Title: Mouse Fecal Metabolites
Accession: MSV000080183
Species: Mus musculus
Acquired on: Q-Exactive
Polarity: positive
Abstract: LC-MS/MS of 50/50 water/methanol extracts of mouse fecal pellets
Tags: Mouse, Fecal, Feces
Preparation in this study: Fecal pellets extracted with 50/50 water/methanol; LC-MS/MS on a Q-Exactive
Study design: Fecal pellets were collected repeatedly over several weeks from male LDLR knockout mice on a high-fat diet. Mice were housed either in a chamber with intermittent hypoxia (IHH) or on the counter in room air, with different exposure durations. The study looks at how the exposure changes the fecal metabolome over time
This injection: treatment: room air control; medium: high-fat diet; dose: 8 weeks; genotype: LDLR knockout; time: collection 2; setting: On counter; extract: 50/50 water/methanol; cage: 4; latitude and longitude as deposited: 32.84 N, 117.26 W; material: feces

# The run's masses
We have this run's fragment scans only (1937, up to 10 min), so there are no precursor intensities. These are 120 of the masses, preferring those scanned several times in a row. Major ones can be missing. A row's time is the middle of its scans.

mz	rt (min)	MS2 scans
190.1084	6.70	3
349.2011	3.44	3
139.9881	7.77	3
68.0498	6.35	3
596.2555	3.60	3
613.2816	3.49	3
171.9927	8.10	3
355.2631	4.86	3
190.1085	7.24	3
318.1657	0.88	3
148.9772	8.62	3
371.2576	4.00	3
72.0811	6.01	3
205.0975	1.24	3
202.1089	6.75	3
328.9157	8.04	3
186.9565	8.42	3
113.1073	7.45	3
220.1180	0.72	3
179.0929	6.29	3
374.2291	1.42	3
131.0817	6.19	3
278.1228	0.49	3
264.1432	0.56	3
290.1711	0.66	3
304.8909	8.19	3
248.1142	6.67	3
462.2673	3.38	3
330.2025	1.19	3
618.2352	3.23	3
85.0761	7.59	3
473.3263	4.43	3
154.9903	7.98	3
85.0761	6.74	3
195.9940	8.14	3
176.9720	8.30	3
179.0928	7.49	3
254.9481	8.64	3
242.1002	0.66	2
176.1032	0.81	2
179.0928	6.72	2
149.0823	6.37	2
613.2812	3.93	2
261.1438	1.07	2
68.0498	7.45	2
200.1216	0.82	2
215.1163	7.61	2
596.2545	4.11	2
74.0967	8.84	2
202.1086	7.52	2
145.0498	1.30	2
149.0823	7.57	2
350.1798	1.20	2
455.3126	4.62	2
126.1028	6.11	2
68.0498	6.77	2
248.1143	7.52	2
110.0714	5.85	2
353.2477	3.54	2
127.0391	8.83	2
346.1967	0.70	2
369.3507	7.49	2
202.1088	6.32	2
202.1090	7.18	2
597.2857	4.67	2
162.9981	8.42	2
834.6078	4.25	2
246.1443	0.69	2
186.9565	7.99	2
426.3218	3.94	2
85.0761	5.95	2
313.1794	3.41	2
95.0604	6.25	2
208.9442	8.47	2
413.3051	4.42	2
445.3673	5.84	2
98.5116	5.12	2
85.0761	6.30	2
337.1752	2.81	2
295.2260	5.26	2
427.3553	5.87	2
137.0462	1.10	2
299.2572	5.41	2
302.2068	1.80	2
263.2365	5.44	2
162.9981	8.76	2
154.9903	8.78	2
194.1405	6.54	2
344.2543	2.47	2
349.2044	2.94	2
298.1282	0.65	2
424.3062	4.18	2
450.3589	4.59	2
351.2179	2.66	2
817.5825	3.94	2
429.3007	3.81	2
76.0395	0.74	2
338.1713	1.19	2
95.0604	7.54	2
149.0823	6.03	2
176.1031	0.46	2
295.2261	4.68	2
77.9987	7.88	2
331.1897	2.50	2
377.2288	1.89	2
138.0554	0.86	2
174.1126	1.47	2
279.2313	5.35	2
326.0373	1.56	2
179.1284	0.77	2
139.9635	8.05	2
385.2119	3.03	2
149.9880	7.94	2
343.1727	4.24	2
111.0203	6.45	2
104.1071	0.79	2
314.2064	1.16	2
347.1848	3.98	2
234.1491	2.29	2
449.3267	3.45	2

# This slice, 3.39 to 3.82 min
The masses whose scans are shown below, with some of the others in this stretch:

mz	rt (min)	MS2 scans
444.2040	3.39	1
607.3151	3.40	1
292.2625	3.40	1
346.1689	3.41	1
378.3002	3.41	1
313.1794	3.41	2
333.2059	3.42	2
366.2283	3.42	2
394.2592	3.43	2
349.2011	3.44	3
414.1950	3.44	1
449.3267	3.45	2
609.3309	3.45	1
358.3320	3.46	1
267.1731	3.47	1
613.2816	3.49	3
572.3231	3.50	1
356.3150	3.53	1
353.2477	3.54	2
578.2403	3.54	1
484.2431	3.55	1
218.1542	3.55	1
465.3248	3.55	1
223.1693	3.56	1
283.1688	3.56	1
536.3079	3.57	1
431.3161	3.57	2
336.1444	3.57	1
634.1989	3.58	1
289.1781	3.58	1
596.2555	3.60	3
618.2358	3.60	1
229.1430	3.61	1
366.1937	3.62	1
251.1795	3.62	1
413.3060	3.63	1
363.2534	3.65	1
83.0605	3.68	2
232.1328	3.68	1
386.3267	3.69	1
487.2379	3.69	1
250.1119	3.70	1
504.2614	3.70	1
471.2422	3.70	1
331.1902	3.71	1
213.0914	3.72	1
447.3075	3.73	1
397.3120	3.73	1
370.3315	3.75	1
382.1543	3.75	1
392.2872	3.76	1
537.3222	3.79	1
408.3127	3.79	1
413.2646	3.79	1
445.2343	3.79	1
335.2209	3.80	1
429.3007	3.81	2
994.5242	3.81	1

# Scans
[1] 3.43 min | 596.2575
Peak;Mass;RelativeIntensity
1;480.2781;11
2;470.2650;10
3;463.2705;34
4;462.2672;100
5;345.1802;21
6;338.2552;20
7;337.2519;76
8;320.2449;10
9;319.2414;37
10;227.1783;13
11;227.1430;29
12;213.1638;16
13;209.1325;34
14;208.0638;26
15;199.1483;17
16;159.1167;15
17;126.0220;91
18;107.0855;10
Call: Tentatively 3-Sulfocholyltaurine, CC(CCC(=O)NCCS(=O)(=O)O)C1CCC2C3C(O)CC4CC(OS(=O)(=O)O)CCC4(C)C3CC(O)C12C or a related isomer (C26H45NO10S2, [M+H]+). Confidence 0.52. Likely class: Steroids and steroid derivatives.
Possible structures for C26H45NO10S2 [M+H]+ (probability): 3-Sulfocholyltaurine, CC(CCC(=O)NCCS(=O)(=O)O)C1CCC2C3C(O)CC4CC(OS(=O)(=O)O)CCC4(C)C3CC(O)C12C 0.40; CC(CCC(=O)NCCS(=O)(=O)O)C1CCC2C3C(OS(=O)(=O)O)CC4CC(O)CCC4(C)C3CC(O)C12C 0.13; CC(CCC(=O)NCCS(=O)(=O)O)C1CCC2C3C(OS(=O)(=O)O)C(O)C4CC(O)CCC4(C)C3CCC12C 0.06; not listed 0.41
Assigned peaks: 462.2672 = C22H40NO9+; 337.2519 = C24H33O+; 319.2414 = C24H31+; 227.1783 = C17H23+; 227.1430 = C16H19O+; 213.1638 = C16H21+; 209.1325 = C16H17+; 208.0638 = C7H14NO4S+; 199.1483 = C15H19+; 159.1167 = C12H15+; 126.0220 = C2H8NO3S+; 107.0855 = C8H11+

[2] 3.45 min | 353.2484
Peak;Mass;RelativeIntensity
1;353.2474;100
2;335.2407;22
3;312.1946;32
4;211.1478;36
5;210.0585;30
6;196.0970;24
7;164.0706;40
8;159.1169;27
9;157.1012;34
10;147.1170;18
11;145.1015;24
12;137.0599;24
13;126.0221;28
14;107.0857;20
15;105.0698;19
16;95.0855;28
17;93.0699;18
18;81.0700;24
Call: Tentative composition C24H33O2+. Confidence 0.79.
Assigned peaks: 353.2474 = C24H33O2+ (precursor); 211.1478 = C16H19+; 159.1169 = C12H15+; 157.1012 = C12H13+; 147.1170 = C11H15+; 145.1015 = C11H13+; 137.0599 = C8H9O2+; 107.0857 = C8H11+; 105.0698 = C8H9+; 95.0855 = C7H11+; 93.0699 = C7H9+; 81.0700 = C6H9+

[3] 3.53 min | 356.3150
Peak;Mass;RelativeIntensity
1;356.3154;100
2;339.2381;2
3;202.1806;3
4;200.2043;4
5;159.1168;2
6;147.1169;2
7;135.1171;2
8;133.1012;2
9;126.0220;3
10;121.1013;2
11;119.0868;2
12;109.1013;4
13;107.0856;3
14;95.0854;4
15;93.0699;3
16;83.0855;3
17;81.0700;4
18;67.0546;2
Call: Tentative composition C21H42NO3+. Confidence 0.61.
Assigned peaks: 356.3154 = C21H42NO3+ (precursor); 202.1806 = C11H24NO2+; 159.1168 = C12H15+; 147.1169 = C11H15+; 135.1171 = C10H15+; 133.1012 = C10H13+; 121.1013 = C9H13+; 119.0868 = C9H11+; 109.1013 = C8H13+; 107.0856 = C8H11+; 95.0854 = C7H11+; 93.0699 = C7H9+; 83.0855 = C6H11+; 81.0700 = C6H9+; 67.0546 = C5H7+

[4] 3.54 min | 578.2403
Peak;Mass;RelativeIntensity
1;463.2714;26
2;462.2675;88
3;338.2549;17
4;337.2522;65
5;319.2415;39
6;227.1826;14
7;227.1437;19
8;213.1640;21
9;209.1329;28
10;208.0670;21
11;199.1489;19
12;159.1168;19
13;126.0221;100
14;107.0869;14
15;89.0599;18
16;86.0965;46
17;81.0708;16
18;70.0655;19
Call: Tentatively 3-Sulfocholyltaurine, CC(CCC(=O)NCCS(=O)(=O)O)C1CCC2C3C(O)CC4CC(OS(=O)(=O)O)CCC4(C)C3CC(O)C12C or a related isomer (C26H45NO10S2, [M+H-H2O]+). Confidence 0.52. Likely class: Steroids and steroid derivatives.
Possible structures (probability): 3-Sulfocholyltaurine, CC(CCC(=O)NCCS(=O)(=O)O)C1CCC2C3C(O)CC4CC(OS(=O)(=O)O)CCC4(C)C3CC(O)C12C as [M+H-H2O]+ 0.20; CC(CCC(=O)NCCS(=O)(=O)O)C1CCC2C3C(OS(=O)(=O)O)CC4CC(O)CCC4(C)C3CC(O)C12C as [M+H-H2O]+ 0.07; CC(CCC(=O)NCCS(=O)(=O)O)C1CCC2C3C(O)C=C4CC(OS(=O)(=O)O)CCC4(C)C3CCC12C as [M+H]+ 0.06; not listed 0.67
Assigned peaks: 337.2522 = C24H33O+; 319.2415 = C24H31+; 227.1826 = C14H27S+; 227.1437 = C16H19O+; 213.1640 = C16H21+; 209.1329 = C16H17+; 199.1489 = C15H19+; 159.1168 = C12H15+; 126.0221 = C2H8NO3S+; 89.0599 = C4H9O2+; 86.0965 = C5H12N+; 81.0708 = C6H9+; 70.0655 = C4H8N+

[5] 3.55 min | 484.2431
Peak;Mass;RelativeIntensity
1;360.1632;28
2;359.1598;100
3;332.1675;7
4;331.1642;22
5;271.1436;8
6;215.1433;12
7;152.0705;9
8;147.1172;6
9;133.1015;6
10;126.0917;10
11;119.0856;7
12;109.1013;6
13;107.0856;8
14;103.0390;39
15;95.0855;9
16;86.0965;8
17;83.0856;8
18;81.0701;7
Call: Low-mass fragments fit 147.1172 C11H15+, 133.1015 C10H13+, 119.0856 C9H11+, 109.1013 C8H13+, 107.0856 C8H11+, 103.0390 C4H7O3+, 95.0855 C7H11+, 86.0965 C5H12N+, 83.0856 C6H11+, 81.0701 C6H9+.

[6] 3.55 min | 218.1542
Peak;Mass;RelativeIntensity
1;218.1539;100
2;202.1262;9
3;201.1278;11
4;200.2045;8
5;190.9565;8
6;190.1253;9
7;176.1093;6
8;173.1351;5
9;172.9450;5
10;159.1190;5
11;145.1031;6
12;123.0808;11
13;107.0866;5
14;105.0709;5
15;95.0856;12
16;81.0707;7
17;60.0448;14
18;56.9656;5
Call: Tentative composition C14H20NO+.

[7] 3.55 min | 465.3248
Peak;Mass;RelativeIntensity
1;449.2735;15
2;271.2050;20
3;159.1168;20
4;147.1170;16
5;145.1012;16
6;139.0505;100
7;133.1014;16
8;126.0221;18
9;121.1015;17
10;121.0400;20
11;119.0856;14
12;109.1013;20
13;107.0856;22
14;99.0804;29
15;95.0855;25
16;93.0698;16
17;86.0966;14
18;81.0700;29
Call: Low-mass fragments fit 159.1168 C12H15+, 147.1170 C11H15+, 145.1012 C11H13+, 133.1014 C10H13+, 121.1015 C9H13+, 119.0856 C9H11+, 109.1013 C8H13+, 107.0856 C8H11+, 95.0855 C7H11+, 93.0698 C7H9+, 86.0966 C5H12N+, 81.0700 C6H9+.

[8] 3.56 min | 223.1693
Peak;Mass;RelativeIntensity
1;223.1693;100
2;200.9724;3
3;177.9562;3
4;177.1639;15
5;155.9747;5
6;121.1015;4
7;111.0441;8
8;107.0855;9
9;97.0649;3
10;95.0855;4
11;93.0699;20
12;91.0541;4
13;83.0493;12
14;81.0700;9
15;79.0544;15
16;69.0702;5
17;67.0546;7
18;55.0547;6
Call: Likely formula C14H22O2 ([M+H]+, ion C14H23O2+). Confidence 0.73.
Assigned peaks: 223.1693 = C14H23O2+ (precursor); 177.1639 = C13H21+ (loss of CH2O2); 121.1015 = C9H13+; 111.0441 = C6H7O2+; 107.0855 = C8H11+; 97.0649 = C6H9O+; 95.0855 = C7H11+; 93.0699 = C7H9+; 91.0541 = C7H7+; 83.0493 = C5H7O+; 81.0700 = C6H9+; 79.0544 = C6H7+; 69.0702 = C5H9+; 67.0546 = C5H7+; 55.0547 = C4H7+

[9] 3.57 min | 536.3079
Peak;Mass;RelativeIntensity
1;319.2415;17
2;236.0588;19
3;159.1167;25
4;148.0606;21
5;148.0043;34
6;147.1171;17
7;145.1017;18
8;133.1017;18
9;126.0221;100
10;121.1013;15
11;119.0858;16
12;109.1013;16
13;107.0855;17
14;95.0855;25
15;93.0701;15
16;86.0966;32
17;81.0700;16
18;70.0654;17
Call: Low-mass fragments fit 159.1167 C12H15+, 147.1171 C11H15+, 145.1017 C11H13+, 133.1017 C10H13+, 121.1013 C9H13+, 119.0858 C9H11+, 109.1013 C8H13+, 107.0855 C8H11+, 95.0855 C7H11+, 93.0701 C7H9+, 86.0966 C5H12N+, 81.0700 C6H9+, 70.0654 C4H8N+. Commonly read as 86.0966 (leucine or isoleucine immonium), 70.0654 (proline immonium), though other structures fit.

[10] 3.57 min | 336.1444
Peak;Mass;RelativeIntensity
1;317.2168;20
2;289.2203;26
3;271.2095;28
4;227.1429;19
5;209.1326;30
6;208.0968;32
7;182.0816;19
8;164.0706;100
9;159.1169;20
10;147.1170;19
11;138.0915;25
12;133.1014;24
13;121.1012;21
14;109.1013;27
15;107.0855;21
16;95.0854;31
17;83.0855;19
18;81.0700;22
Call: Ranked ion formulas (unconfirmed): C17H22NO6+, score 0.38. Low-mass fragments fit 159.1169 C12H15+, 147.1170 C11H15+, 133.1014 C10H13+, 121.1012 C9H13+, 109.1013 C8H13+, 107.0855 C8H11+, 95.0854 C7H11+, 83.0855 C6H11+, 81.0700 C6H9+.

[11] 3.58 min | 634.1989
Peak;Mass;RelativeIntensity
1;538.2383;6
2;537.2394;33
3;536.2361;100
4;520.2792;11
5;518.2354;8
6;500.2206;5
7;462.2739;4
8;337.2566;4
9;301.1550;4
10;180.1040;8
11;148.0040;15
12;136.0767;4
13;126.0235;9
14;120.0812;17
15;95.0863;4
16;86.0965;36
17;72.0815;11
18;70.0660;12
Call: Low-mass fragments fit 120.0812 C8H10N+, 86.0965 C5H12N+, 72.0815 C4H10N+, 70.0660 C4H8N+. Commonly read as 120.0812 (phenylalanine immonium), 86.0965 (leucine or isoleucine immonium), though other structures fit.

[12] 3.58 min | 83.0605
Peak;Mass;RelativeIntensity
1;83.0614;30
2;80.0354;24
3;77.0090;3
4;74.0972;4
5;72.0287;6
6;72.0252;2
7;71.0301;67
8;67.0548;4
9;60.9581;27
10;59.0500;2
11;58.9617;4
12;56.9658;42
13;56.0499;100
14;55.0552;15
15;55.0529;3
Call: Composition C4H7N2+; not identified further. This scan alone may not settle the call.

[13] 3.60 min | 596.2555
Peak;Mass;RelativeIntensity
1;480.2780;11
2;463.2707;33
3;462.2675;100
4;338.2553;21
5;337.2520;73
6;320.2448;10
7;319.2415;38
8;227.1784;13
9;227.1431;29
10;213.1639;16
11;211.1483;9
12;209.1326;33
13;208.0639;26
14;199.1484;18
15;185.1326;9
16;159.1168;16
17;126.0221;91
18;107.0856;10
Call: Elutes with scan 4, and together they fit one molecule, C26H45NO10S2, as [M+H-H2O]+ there and [M+H]+ here. Tentatively 3-Sulfocholyltaurine, CC(CCC(=O)NCCS(=O)(=O)O)C1CCC2C3C(O)CC4CC(OS(=O)(=O)O)CCC4(C)C3CC(O)C12C or a related isomer (C26H45NO10S2, [M+H]+). Confidence 0.52. Likely class: Steroids and steroid derivatives.
Possible structures for C26H45NO10S2 [M+H]+ (probability): 3-Sulfocholyltaurine, CC(CCC(=O)NCCS(=O)(=O)O)C1CCC2C3C(O)CC4CC(OS(=O)(=O)O)CCC4(C)C3CC(O)C12C 0.40; CC(CCC(=O)NCCS(=O)(=O)O)C1CCC2C3C(OS(=O)(=O)O)CC4CC(O)CCC4(C)C3CC(O)C12C 0.13; CC(CCC(=O)NCCS(=O)(=O)O)C1CCC2C3C(OS(=O)(=O)O)C(O)C4CC(O)CCC4(C)C3CCC12C 0.06; not listed 0.41
Assigned peaks: 337.2520 = C24H33O+; 319.2415 = C24H31+; 227.1784 = C17H23+; 227.1431 = C16H19O+; 213.1639 = C16H21+; 211.1483 = C16H19+; 209.1326 = C16H17+; 208.0639 = C7H14NO4S+; 199.1484 = C15H19+; 185.1326 = C14H17+; 159.1168 = C12H15+; 126.0221 = C2H8NO3S+; 107.0856 = C8H11+

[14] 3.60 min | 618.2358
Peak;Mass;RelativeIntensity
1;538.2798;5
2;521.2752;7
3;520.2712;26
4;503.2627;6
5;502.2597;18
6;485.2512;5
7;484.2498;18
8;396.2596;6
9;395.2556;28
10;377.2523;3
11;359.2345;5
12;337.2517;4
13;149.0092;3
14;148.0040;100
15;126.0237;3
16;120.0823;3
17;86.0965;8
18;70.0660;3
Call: Appears at about the same time as scan 1, and together they fit one molecule, C26H45NO10S2, as [M+H]+ there and [M+Na]+ here. Tentatively 3-Sulfocholyltaurine, CC(CCC(=O)NCCS(=O)(=O)O)C1CCC2C3C(O)CC4CC(OS(=O)(=O)O)CCC4(C)C3CC(O)C12C or a related isomer (C26H45NO10S2, [M+Na]+). Confidence 0.52. Likely class: Steroids and steroid derivatives.
Possible structures for C26H45NO10S2 [M+Na]+ (probability): 3-Sulfocholyltaurine, CC(CCC(=O)NCCS(=O)(=O)O)C1CCC2C3C(O)CC4CC(OS(=O)(=O)O)CCC4(C)C3CC(O)C12C 0.14; CC(CCC(=O)NCCS(=O)(=O)O)C1CCC2C3C(OS(=O)(=O)O)CC4CC(O)CCC4(C)C3CC(O)C12C 0.09; CC(CCC(=O)NCCS(=O)(=O)O)C1CCC2C3C(OS(=O)(=O)O)C(O)C4CC(O)CCC4(C)C3CCC12C 0.07; not listed 0.70
Assigned peaks: 538.2798 = C26H45NNaO7S+ (loss of SO3); 520.2712 = C26H43NNaO6S+ (loss of H2O4S); 86.0965 = C5H12N+

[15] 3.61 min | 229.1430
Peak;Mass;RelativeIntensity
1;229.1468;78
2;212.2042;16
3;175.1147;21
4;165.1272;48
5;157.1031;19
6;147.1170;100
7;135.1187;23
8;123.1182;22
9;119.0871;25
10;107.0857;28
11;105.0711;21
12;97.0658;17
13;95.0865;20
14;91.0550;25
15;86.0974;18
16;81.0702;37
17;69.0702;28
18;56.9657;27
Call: Precursor loses CH2O2 + H2O to 165.1272. Low-mass fragments fit 107.0857 C8H11+, 97.0658 C6H9O+, 95.0865 C7H11+, 86.0974 C5H12N+, 81.0702 C6H9+, 69.0702 C5H9+. Commonly read as 86.0974 (leucine or isoleucine immonium), though other structures fit.

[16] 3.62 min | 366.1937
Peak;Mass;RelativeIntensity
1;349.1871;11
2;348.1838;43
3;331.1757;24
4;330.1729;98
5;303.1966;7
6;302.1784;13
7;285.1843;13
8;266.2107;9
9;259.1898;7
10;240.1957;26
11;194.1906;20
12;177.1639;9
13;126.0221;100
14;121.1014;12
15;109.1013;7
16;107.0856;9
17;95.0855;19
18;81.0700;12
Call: Likely formula C16H31NO6S ([M+H]+, ion C16H32NO6S+). This scan alone may not settle the call. Confidence 0.90.
Possible structures for C16H31NO6S [M+H]+ (probability): O=C(O)CCCCCCCCCCCCC(=O)NCCS(=O)(=O)O (in silico) 0.14; not listed 0.86
Assigned peaks: 348.1838 = C16H30NO5S+ (loss of H2O); 330.1729 = C16H28NO4S+ (loss of 2 H2O); 302.1784 = C15H28NO3S+ (loss of CH2O2 + H2O); 266.2107 = C16H28NO2+; 259.1898 = C14H27O4+; 240.1957 = C14H26NO2+; 194.1906 = C13H24N+; 177.1639 = C13H21+; 126.0221 = C2H8NO3S+; 121.1014 = C9H13+; 109.1013 = C8H13+; 107.0856 = C8H11+; 95.0855 = C7H11+; 81.0700 = C6H9+

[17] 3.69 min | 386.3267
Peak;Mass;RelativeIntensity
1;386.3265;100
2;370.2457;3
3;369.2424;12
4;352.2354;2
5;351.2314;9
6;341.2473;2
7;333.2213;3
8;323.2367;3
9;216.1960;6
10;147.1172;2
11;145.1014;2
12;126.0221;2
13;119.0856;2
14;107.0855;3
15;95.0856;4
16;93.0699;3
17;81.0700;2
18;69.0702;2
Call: Tentative composition C22H44NO4+. Confidence 0.52.
Possible structures for C22H44NO4 [M]+ (probability): C[N+](C)(CCCCCCCCCC(=O)O)CCCCCCCCCC(=O)O (in silico) 0.12; not listed 0.88
Assigned peaks: 386.3265 = C22H44NO4+ (precursor); 216.1960 = C12H26NO2+; 147.1172 = C11H15+; 145.1014 = C11H13+; 119.0856 = C9H11+; 107.0855 = C8H11+; 95.0856 = C7H11+; 93.0699 = C7H9+; 81.0700 = C6H9+; 69.0702 = C5H9+

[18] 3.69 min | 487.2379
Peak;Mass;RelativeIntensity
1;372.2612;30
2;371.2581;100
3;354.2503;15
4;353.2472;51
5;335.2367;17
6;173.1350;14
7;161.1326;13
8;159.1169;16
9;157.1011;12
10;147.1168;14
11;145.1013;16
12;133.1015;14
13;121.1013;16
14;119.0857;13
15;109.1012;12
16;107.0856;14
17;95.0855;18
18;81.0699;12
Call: Tentative composition C24H39O8S+.

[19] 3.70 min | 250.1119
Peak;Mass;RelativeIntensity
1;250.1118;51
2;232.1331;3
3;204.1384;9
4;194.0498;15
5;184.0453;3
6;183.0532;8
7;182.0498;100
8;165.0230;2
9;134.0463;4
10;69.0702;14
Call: Tentatively N-(3-methylbut-2-enyl)-2-methylsulfanyl-7H-purin-6-amine, CSc1nc(NCC=C(C)C)c2[nH]cnc2n1 (C11H15N5S, [M+H]+). Confidence 0.69. Likely class: Imidazopyrimidines.
Possible structures for C11H15N5S [M+H]+ (probability): N-(3-methylbut-2-enyl)-2-methylsulfanyl-7H-purin-6-amine, CSc1nc(NCC=C(C)C)c2[nH]cnc2n1 0.69; not listed 0.31
Assigned peaks: 250.1118 = C11H16N5S+ (precursor); 194.0498 = C7H8N5S+ (loss of C4H8); 182.0498 = C6H8N5S+ (loss of C5H8); 69.0702 = C5H9+

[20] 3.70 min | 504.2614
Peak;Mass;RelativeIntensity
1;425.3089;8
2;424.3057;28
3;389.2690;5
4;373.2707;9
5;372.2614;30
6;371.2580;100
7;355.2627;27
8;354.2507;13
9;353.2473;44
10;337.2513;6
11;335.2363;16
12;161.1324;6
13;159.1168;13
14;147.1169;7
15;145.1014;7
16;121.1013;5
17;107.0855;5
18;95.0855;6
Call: Tentative composition C24H42NO8S+.

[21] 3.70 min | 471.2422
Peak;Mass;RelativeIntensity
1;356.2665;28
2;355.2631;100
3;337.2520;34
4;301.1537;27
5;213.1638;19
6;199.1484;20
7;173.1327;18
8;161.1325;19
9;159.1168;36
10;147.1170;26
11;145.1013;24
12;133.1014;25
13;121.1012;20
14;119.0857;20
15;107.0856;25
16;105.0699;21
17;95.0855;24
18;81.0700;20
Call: Tentative composition C24H39O7S+. Confidence 0.74.
Assigned peaks: 213.1638 = C16H21+; 199.1484 = C15H19+; 173.1327 = C13H17+; 161.1325 = C12H17+; 159.1168 = C12H15+; 147.1170 = C11H15+; 145.1013 = C11H13+; 133.1014 = C10H13+; 121.1012 = C9H13+; 119.0857 = C9H11+; 107.0856 = C8H11+; 105.0699 = C8H9+; 95.0855 = C7H11+; 81.0700 = C6H9+

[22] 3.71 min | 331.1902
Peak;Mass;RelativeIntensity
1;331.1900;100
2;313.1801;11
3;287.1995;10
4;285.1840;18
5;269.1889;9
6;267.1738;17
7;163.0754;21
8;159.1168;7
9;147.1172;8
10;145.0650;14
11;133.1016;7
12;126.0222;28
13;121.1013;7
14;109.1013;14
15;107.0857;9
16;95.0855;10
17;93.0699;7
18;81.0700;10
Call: Composition C20H27O4+; not identified further. Confidence 0.99.
Assigned peaks: 331.1900 = C20H27O4+ (precursor); 313.1801 = C20H25O3+ (loss of H2O); 287.1995 = C19H27O2+ (loss of CO2); 285.1840 = C19H25O2+ (loss of CH2O2); 269.1889 = C19H25O+ (loss of CH2O3); 267.1738 = C19H23O+ (loss of CH2O2 + H2O); 163.0754 = C10H11O2+; 159.1168 = C12H15+; 147.1172 = C11H15+; 145.0650 = C10H9O+; 133.1016 = C10H13+; 121.1013 = C9H13+; 109.1013 = C8H13+; 107.0857 = C8H11+; 95.0855 = C7H11+; 93.0699 = C7H9+; 81.0700 = C6H9+

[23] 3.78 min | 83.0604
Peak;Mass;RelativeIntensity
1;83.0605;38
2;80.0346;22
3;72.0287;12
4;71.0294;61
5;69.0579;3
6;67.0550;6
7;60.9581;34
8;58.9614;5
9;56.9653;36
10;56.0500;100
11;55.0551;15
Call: Composition C4H7N2+; not identified further. This scan alone may not settle the call. Some main peaks are unassigned, so the spectrum may be mixed.

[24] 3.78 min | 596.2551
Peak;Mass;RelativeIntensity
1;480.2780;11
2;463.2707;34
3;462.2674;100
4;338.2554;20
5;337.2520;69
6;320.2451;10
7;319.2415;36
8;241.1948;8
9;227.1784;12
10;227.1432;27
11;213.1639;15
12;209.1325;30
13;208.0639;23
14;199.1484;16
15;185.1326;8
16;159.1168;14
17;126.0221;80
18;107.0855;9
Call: This mass peaks at the same time as that of scan 4, and together they fit one molecule, C26H45NO10S2, as [M+H-H2O]+ there and [M+H]+ here. Tentatively 3-Sulfocholyltaurine, CC(CCC(=O)NCCS(=O)(=O)O)C1CCC2C3C(O)CC4CC(OS(=O)(=O)O)CCC4(C)C3CC(O)C12C or a related isomer (C26H45NO10S2, [M+H]+). Confidence 0.52. Likely class: Steroids and steroid derivatives.
Possible structures for C26H45NO10S2 [M+H]+ (probability): 3-Sulfocholyltaurine, CC(CCC(=O)NCCS(=O)(=O)O)C1CCC2C3C(O)CC4CC(OS(=O)(=O)O)CCC4(C)C3CC(O)C12C 0.40; CC(CCC(=O)NCCS(=O)(=O)O)C1CCC2C3C(OS(=O)(=O)O)CC4CC(O)CCC4(C)C3CC(O)C12C 0.13; CC(CCC(=O)NCCS(=O)(=O)O)C1CCC2C3C(OS(=O)(=O)O)C(O)C4CC(O)CCC4(C)C3CCC12C 0.06; not listed 0.41
Assigned peaks: 462.2674 = C22H40NO9+; 337.2520 = C24H33O+; 319.2415 = C24H31+; 241.1948 = C18H25+; 227.1784 = C17H23+; 227.1432 = C16H19O+; 213.1639 = C16H21+; 209.1325 = C16H17+; 208.0639 = C7H14NO4S+; 199.1484 = C15H19+; 185.1326 = C14H17+; 159.1168 = C12H15+; 126.0221 = C2H8NO3S+; 107.0855 = C8H11+

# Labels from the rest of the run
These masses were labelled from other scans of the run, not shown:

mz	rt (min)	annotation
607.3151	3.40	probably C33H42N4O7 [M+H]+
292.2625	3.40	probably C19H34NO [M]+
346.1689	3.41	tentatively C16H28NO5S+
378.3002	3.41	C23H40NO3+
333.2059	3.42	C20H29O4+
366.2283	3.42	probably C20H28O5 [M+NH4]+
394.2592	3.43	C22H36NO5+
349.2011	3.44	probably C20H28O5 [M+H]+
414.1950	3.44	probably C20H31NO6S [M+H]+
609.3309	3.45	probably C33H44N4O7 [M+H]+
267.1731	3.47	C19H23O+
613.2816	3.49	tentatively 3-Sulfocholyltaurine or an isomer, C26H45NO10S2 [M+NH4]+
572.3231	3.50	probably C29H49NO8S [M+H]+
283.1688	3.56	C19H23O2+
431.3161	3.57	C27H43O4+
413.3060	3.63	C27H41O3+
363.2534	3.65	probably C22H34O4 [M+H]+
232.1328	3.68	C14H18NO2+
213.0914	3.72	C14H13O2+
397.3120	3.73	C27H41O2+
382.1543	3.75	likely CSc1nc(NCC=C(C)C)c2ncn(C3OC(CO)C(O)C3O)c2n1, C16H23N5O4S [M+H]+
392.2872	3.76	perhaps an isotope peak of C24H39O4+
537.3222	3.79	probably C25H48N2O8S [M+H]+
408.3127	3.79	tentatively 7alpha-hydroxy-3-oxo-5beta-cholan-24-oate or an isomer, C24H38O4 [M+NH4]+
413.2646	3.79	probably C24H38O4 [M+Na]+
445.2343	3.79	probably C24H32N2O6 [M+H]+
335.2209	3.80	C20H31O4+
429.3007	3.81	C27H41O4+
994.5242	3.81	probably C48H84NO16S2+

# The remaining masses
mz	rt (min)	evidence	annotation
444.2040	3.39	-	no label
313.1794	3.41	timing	probably [M+H-2H2O]+ of the molecule that gives 349.2011 (C20H28O5)
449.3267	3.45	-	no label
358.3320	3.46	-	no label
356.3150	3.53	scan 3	tentatively C21H42NO3+
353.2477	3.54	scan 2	tentatively C24H33O2+
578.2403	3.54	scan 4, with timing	probably [M+H-H2O]+ of the molecule that gives 613.2816 (tentatively 3-Sulfocholyltaurine or an isomer)
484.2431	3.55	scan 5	no label
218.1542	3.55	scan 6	tentatively C14H20NO+
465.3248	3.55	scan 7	no label
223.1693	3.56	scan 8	probably C14H22O2 [M+H]+
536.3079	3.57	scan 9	no label
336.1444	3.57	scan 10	no label
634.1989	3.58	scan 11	no label
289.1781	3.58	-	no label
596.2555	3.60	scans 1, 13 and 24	tentatively 3-Sulfocholyltaurine or an isomer, C26H45NO10S2 [M+H]+
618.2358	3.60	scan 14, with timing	probably [M+Na]+ of the molecule that gives 596.2555 (tentatively 3-Sulfocholyltaurine or an isomer)
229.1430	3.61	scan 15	no label
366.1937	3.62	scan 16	probably C16H31NO6S [M+H]+
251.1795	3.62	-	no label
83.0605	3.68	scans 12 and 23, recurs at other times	probably C4H7N2+ (perhaps background, or a peak's tail)
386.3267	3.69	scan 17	tentatively C22H44NO4+
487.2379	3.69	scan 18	tentatively C24H39O8S+
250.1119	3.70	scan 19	tentatively N-(3-methylbut-2-enyl)-2-methylsulfanyl-7H-purin-6-amine, C11H15N5S [M+H]+
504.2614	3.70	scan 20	tentatively C24H42NO8S+
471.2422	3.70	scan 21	tentatively C24H39O7S+
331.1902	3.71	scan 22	C20H27O4+
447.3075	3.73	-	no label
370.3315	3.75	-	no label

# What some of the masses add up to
- At 3.44 min, 2 masses probably come from one molecule, C20H28O5: 349.2011 [M+H]+ and 313.1794 [M+H-2H2O]+.
- At 3.49 min, 2 masses probably come from one molecule, tentatively 3-Sulfocholyltaurine or an isomer (C26H45NO10S2): 613.2816 [M+NH4]+ and 578.2403 [M+H-H2O]+.
- At 3.60 min, 2 masses probably come from one molecule, tentatively 3-Sulfocholyltaurine or an isomer (C26H45NO10S2): 596.2555 [M+H]+ and 618.2358 [M+Na]+.